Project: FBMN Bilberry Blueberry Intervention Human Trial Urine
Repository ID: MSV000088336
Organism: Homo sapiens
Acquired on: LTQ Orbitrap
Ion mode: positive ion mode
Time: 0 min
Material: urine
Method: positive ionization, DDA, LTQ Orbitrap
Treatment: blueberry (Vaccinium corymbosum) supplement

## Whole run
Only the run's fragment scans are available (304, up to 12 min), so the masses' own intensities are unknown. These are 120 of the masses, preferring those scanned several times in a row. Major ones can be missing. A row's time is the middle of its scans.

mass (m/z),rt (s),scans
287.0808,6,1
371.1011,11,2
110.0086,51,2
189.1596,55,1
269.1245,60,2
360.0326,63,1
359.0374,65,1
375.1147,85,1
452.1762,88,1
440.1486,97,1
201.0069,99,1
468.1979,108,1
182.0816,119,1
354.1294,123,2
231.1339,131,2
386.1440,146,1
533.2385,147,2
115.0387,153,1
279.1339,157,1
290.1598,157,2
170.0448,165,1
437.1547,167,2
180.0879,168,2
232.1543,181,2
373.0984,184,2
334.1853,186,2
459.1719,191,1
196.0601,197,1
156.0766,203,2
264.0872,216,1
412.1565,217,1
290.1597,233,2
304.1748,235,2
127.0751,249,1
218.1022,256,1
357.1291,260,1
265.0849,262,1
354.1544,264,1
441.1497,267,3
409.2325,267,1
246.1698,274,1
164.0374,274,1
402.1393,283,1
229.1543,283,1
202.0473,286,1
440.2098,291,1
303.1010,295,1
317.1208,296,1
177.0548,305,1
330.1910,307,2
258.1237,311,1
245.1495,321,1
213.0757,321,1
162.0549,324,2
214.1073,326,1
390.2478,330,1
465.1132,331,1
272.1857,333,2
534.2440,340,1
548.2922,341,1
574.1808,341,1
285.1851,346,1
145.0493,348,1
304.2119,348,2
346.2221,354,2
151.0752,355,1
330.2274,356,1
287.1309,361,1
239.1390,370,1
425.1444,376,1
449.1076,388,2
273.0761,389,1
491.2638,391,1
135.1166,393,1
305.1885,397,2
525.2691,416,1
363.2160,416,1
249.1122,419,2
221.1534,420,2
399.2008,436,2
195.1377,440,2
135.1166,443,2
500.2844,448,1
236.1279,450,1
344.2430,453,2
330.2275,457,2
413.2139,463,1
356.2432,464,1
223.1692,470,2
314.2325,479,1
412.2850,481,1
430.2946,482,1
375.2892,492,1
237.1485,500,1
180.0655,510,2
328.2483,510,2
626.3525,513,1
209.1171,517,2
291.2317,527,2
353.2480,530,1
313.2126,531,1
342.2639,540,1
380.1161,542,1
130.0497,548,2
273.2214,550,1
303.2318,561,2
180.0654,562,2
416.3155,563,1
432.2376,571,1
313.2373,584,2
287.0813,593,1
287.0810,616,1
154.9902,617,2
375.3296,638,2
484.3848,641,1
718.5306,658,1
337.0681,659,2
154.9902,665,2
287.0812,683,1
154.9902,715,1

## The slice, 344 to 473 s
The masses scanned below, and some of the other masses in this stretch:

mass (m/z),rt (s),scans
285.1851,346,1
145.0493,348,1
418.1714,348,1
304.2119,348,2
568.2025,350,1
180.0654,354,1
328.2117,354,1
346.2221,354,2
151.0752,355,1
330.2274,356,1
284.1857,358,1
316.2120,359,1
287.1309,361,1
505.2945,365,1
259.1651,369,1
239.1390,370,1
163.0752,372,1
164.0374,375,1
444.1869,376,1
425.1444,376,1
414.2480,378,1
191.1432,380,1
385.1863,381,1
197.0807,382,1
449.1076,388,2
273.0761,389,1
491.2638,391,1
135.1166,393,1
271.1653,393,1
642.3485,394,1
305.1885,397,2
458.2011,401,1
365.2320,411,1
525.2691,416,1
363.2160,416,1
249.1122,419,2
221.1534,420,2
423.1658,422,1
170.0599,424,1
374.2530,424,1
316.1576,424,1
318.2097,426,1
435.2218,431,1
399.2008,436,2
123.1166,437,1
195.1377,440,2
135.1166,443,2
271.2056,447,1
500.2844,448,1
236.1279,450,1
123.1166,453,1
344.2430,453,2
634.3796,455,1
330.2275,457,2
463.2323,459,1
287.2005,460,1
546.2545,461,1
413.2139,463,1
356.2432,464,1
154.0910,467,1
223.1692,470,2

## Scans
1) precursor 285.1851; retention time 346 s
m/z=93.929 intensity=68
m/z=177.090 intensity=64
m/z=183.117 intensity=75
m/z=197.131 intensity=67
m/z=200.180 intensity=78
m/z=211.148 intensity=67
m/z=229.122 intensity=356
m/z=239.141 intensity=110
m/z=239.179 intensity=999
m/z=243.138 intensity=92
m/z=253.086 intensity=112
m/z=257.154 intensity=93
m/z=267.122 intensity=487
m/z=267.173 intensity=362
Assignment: Composition C19H25O2+; not identified further. (p = 0.98).
Fragment ions: 177.090 C11H13O2+; 183.117 C14H15+; 211.148 C16H19+; 229.122 C15H17O2+; 239.141 C17H19O+; 239.179 C18H23+; 267.173 C19H23O+

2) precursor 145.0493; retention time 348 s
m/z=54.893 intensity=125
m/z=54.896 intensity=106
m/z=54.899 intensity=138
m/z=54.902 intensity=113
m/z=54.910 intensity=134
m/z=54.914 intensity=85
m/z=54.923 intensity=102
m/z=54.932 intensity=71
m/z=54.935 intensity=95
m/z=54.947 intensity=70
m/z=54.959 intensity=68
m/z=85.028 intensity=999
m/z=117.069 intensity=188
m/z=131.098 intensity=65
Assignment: Composition C6H9O4+; not identified further. (p = 0.98).
Fragment ions: 85.028 C4H5O2+

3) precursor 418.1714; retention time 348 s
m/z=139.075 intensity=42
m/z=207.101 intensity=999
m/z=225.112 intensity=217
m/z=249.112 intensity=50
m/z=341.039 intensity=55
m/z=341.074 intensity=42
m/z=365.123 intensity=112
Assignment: Ranked ion formulas (unconfirmed): C18H28NO10+, score 0.12. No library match.

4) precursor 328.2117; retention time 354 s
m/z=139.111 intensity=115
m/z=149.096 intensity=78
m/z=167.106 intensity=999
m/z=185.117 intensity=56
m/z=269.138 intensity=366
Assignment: Composition C17H30NO5+; not identified further. (p = 0.99). Class: Fatty Acyls.
Fragment ions: 139.111 C9H15O+; 149.096 C10H13O+; 167.106 C10H15O2+; 185.117 C10H17O3+; 269.138 C14H21O5+

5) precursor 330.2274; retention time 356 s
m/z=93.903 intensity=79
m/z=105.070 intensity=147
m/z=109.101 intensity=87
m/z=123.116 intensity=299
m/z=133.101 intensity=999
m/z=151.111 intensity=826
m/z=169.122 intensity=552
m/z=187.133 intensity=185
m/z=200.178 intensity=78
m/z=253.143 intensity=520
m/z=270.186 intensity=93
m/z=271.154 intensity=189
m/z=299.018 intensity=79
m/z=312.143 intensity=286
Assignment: Composition C17H32NO5+; not identified further. (p = 1.00).
Fragment ions: 105.070 C8H9+; 109.101 C8H13+; 123.116 C9H15+; 133.101 C10H13+; 151.111 C10H15O+; 169.122 C10H17O2+; 187.133 C10H19O3+; 253.143 C14H21O4+

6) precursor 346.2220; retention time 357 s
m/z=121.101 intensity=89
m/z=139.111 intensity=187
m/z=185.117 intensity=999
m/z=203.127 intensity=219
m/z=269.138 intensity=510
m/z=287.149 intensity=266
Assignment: Composition C17H32NO6+; not identified further. (p = 1.00).
Fragment ions: 121.101 C9H13+; 139.111 C9H15O+; 185.117 C10H17O3+; 203.127 C10H19O4+; 269.138 C14H21O5+; 287.149 C14H23O6+

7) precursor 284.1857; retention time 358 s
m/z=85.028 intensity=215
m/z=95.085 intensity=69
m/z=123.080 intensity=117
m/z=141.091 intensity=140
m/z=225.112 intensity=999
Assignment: Composition C15H26NO4+; not identified further. (p = 0.98).
Fragment ions: 85.028 C4H5O2+; 95.085 C7H11+; 123.080 C8H11O+; 141.091 C8H13O2+; 225.112 C12H17O4+

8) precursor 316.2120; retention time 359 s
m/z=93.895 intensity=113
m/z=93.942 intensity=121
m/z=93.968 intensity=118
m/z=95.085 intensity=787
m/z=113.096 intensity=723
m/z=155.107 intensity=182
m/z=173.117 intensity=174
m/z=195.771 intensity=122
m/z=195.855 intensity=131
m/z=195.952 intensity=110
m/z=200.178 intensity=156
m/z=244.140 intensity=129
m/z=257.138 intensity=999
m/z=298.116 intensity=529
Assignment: Composition C16H30NO5+; not identified further. (p = 0.92).
Fragment ions: 95.085 C7H11+; 113.096 C7H13O+; 155.107 C9H15O2+; 173.117 C9H17O3+; 257.138 C13H21O5+

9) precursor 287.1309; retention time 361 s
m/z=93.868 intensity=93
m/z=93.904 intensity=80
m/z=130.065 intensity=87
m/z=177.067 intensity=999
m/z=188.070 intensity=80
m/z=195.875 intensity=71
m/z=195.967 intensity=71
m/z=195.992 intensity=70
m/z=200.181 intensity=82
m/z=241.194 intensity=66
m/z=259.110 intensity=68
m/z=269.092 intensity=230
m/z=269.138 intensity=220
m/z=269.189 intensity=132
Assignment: Best ion formula, uncertain: C14H23O4S+. This ion alone may not settle the call. Much of the strong signal is not assigned to this ion.

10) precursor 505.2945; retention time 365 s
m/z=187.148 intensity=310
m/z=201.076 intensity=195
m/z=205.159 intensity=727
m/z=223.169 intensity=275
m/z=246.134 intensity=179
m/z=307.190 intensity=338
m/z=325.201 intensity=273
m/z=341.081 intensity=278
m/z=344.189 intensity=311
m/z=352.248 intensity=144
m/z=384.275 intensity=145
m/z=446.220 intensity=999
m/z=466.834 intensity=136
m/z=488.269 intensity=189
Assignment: Precursor loses C3H9N to 446.220. No confident formula. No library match.

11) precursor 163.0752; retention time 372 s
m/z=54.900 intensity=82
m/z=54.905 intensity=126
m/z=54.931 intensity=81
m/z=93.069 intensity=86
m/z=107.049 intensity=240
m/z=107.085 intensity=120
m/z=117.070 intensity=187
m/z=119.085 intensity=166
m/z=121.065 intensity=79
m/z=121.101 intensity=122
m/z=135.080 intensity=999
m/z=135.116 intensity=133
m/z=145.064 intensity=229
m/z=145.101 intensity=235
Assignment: Ion C10H11O2+, likely [M+H]+ of C10H10O2; structure open. (p = 0.74).
Fragment ions: 93.069 C7H9+; 107.049 C7H7O+; 107.085 C8H11+; 117.070 C9H9+; 119.085 C9H11+; 121.065 C8H9O+; 135.080 C9H11O+; 145.064 C10H9O+

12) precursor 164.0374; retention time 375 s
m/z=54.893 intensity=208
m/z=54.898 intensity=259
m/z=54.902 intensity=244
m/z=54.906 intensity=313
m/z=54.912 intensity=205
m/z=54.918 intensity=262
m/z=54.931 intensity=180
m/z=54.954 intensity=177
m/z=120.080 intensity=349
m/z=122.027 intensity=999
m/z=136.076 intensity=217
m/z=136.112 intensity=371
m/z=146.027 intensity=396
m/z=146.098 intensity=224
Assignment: Ion C5H10NO3S+, likely [M+H]+ of C5H9NO3S; structure open. Much of the strong signal is not assigned to this ion.

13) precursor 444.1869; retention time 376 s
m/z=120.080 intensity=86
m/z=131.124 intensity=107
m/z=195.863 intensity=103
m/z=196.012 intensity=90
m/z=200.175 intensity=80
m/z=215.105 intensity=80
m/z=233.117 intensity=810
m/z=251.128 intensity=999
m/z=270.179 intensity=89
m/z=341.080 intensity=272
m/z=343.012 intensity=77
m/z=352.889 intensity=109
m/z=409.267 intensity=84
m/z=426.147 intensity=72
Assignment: Ion C20H30NO10+, likely [M+NH4]+ of C20H26O10; structure open. A better scan would help confirm this. (p = 0.86).
Candidates for C20H26O10 [M+NH4]+, with the chance of each: delta-CEHC glucuronide, Cc1cc(OC2OC(C(=O)O)C(O)C(O)C2O)cc2c1OC(C)(CCC(=O)O)CC2, p=0.10; something else, p=0.90
Fragment ions: 215.105 C14H15O2+; 233.117 C14H17O3+; 251.128 C14H19O4+

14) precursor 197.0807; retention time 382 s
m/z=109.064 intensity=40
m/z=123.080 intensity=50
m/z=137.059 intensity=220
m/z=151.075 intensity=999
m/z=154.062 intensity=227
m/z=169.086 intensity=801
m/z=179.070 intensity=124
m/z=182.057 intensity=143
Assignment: Ion C10H13O4+, likely [M+H]+ of C10H12O4; structure open. (p = 0.95).
Candidates for C10H12O4 [M+H]+, with the chance of each: 2,6-dimethoxy-3,5-dimethylcyclohexa-2,5-diene-1,4-dione, COC1=C(C)C(=O)C(C)=C(OC)C1=O, p=0.07; Aurantiogliocladin, COC1=C(OC)C(=O)C(C)=C(C)C1=O, p=0.05; 4,5-dimethoxy-3,6-dimethylcyclohexa-3,5-diene-1,2-dione, COC1=C(C)C(=O)C(=O)C(C)=C1OC, p=0.04; something else, p=0.84
Fragment ions: 109.064 C7H9O+; 123.080 C8H11O+; 137.059 C8H9O2+; 151.075 C9H11O2+; 154.062 C8H10O3+•; 169.086 C9H13O3+; 179.070 C10H11O3+; 182.057 C9H10O4+•

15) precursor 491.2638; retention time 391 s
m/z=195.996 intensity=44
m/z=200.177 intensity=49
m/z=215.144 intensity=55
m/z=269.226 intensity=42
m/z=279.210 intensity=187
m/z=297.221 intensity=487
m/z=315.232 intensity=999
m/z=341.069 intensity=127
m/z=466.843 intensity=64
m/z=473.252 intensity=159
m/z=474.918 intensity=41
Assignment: Composition C27H39O8+; not identified further. (p = 0.99).
Fragment ions: 269.226 C20H29+; 279.210 C21H27+; 297.221 C21H29O+; 315.232 C21H31O2+; 473.252 C27H37O7+

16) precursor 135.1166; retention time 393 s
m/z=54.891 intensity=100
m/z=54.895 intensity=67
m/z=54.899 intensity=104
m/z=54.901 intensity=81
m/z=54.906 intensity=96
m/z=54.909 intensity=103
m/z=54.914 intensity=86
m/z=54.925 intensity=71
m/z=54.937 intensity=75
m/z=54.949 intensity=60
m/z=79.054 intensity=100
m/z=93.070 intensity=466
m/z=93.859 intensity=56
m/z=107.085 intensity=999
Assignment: Composition C10H15+; not identified further. (p = 1.00).
Fragment ions: 79.054 C6H7+; 93.070 C7H9+; 107.085 C8H11+

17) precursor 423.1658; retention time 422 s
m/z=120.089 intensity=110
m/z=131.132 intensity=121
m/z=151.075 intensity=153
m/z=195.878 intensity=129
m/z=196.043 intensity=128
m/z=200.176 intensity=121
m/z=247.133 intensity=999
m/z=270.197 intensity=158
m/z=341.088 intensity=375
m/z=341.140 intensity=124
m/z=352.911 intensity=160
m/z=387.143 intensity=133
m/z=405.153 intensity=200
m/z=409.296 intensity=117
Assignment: Precursor loses C6H8O6 to 247.133. No confident formula. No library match.

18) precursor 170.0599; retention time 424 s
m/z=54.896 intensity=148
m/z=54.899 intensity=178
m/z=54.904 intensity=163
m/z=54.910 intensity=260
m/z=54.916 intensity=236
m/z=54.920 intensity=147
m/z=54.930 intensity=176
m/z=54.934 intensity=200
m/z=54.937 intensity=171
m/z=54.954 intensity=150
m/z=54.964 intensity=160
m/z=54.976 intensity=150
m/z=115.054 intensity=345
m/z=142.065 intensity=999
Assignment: Ion C11H8NO+, likely [M+H]+ of C11H7NO; structure open. Much of the strong signal is not assigned to this ion.

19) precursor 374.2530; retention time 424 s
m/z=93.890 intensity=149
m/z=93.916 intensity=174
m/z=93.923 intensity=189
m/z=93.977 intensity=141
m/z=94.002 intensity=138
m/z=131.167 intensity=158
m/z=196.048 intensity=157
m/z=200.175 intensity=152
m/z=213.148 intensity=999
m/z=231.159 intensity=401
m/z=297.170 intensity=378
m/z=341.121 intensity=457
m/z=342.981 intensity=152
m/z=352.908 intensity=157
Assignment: Best ion formula, uncertain: C19H36NO6+. Much of the strong signal is not assigned to this ion.

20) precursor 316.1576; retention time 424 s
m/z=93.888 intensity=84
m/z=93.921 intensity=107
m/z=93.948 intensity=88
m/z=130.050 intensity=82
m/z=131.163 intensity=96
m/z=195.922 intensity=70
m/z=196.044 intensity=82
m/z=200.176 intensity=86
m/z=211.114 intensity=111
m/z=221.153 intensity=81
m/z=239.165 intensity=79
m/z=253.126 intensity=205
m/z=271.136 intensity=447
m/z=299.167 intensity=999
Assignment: Precursor loses CH3NO to 271.136. No confident formula. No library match.

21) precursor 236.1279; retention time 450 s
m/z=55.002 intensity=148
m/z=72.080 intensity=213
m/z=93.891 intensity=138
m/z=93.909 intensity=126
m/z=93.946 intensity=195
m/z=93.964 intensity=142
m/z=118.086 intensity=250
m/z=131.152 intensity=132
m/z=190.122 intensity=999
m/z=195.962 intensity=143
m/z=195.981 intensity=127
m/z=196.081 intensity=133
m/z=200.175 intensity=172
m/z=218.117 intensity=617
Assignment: Composition C13H18NO3+; not identified further. Much of the strong signal is not assigned to this ion.

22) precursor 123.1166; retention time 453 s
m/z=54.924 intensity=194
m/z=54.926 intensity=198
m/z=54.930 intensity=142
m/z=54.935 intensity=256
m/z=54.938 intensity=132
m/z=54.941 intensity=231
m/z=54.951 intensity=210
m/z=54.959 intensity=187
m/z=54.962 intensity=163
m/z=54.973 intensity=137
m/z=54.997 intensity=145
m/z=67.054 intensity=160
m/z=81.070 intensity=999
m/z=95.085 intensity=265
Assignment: Composition C9H15+; not identified further. May be an in-source fragment. Much of the strong signal is not assigned to this ion.

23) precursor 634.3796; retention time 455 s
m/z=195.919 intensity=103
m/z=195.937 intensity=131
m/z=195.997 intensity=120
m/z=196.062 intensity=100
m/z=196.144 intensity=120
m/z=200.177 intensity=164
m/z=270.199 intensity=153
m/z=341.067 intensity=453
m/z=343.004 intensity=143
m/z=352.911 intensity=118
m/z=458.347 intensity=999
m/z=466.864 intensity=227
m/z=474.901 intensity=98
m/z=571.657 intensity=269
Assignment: Best ion formula, uncertain: C31H56NO12+.

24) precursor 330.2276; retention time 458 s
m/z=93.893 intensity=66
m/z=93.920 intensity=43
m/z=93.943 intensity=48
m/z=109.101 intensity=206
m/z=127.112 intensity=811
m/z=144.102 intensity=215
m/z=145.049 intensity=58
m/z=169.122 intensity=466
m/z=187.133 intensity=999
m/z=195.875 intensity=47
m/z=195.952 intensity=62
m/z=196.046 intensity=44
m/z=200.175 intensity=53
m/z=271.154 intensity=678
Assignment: Tentatively the lipid CAR 10:1;O (C17H31NO5, [M+H]+). (p = 0.51).
Fragment ions: 109.101 C8H13+; 127.112 C8H15O+; 144.102 C7H14NO2+; 145.049 C6H9O4+; 169.122 C10H17O2+; 187.133 C10H19O3+; 271.154 C14H23O5+

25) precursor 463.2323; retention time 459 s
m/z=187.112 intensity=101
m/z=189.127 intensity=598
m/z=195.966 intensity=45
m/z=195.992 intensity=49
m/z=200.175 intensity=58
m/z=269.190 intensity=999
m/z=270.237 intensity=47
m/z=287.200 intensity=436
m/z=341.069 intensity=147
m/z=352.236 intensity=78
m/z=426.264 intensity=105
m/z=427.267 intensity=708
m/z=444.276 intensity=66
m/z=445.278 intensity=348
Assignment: Ion C25H35O8+, likely [M+H]+ of C25H34O8; structure open. A better scan would help confirm this. (p = 0.75).
Candidates for C25H34O8 [M+H]+, with the chance of each: CC12CCC3C(CC=C4C=C(OC5OC(C(=O)O)C(O)C(O)C5O)CCC43C)C1CCC2=O, p=0.24; 6-dehydrotestosterone 17-glucosiduronic acid, CC12CCC(=O)C=C1C=CC1C2CCC2(C)C(OC3OC(C(=O)O)C(O)C(O)C3O)CCC12, p=0.05; something else, p=0.71
Fragment ions: 187.112 C13H15O+; 189.127 C13H17O+; 269.190 C19H25O+; 287.200 C19H27O2+

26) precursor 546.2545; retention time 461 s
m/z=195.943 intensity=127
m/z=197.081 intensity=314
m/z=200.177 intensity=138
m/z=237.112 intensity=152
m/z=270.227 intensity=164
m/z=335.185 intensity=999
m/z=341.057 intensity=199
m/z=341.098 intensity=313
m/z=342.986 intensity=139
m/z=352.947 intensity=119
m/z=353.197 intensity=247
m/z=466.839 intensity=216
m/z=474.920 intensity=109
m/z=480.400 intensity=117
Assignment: Best ion formula, uncertain: C25H40NO12+. (p = 0.57).
Fragment ions: 197.081 C10H13O4+; 237.112 C13H17O4+; 335.185 C19H27O5+; 341.057 C10H15NO12+•; 353.197 C22H27NO3+•

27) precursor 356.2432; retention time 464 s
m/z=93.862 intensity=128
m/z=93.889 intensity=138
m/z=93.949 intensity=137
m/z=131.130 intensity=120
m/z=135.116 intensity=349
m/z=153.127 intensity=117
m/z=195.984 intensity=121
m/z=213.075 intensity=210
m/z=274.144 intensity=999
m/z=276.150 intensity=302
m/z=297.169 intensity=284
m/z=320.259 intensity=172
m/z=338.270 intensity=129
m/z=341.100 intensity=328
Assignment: Best ion formula, uncertain: C19H34NO5+. Much of the strong signal is not assigned to this ion.

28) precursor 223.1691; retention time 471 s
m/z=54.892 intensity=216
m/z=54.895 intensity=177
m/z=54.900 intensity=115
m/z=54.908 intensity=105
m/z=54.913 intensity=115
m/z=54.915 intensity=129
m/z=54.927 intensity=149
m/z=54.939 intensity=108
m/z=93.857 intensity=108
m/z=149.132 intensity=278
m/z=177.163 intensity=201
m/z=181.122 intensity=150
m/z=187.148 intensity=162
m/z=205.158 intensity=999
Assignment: Ion C14H23O2+, likely [M+H]+ of C14H22O2; structure open. (p = 0.72).
Fragment ions: 149.132 C11H17+; 177.163 C13H21+; 181.122 C11H17O2+; 187.148 C14H19+; 205.158 C14H21O+

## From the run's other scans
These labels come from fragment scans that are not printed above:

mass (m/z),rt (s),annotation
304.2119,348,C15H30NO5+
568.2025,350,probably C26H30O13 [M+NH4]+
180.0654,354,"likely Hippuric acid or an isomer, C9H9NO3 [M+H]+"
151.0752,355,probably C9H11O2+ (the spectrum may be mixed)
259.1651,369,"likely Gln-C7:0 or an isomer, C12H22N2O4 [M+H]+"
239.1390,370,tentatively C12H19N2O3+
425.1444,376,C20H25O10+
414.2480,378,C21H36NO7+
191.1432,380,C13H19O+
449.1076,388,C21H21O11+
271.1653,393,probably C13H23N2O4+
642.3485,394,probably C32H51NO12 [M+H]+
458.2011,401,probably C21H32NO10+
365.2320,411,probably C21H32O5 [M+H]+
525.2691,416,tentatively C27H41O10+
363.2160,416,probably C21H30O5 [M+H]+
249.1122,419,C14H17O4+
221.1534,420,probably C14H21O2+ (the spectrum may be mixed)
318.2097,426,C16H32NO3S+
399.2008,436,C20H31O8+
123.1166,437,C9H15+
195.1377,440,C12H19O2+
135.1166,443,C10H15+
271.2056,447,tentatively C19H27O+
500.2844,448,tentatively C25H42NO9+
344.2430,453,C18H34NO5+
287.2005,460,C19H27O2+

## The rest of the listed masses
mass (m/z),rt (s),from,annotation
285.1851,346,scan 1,C19H25O2+
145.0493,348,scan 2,C6H9O4+
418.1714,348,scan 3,no label
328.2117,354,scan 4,C17H30NO5+
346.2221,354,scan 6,C17H32NO6+
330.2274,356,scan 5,C17H32NO5+
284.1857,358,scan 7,C15H26NO4+
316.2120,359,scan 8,C16H30NO5+
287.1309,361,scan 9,tentatively C14H23O4S+ (the spectrum may be mixed)
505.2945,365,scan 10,no label
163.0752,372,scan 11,probably C10H10O2 [M+H]+
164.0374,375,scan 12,probably C5H9NO3S [M+H]+ (the spectrum may be mixed)
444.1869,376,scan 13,probably C20H26O10 [M+NH4]+
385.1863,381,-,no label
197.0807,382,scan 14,probably C10H12O4 [M+H]+
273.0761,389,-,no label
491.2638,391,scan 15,C27H39O8+
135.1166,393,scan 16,C10H15+
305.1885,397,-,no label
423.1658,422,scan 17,no label
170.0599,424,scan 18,probably C11H7NO [M+H]+ (the spectrum may be mixed)
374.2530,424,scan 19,tentatively C19H36NO6+ (the spectrum may be mixed)
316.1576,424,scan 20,no label
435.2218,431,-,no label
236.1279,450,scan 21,probably C13H18NO3+ (the spectrum may be mixed)
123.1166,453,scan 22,probably C9H15+ (the spectrum may be mixed)
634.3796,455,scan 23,tentatively C31H56NO12+
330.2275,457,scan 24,"tentatively CAR 10:1;O, C17H31NO5 [M+H]+"
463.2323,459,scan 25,probably C25H34O8 [M+H]+
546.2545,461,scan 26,tentatively C25H40NO12+
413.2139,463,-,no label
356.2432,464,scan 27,tentatively C19H34NO5+ (the spectrum may be mixed)
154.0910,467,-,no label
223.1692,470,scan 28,probably C14H22O2 [M+H]+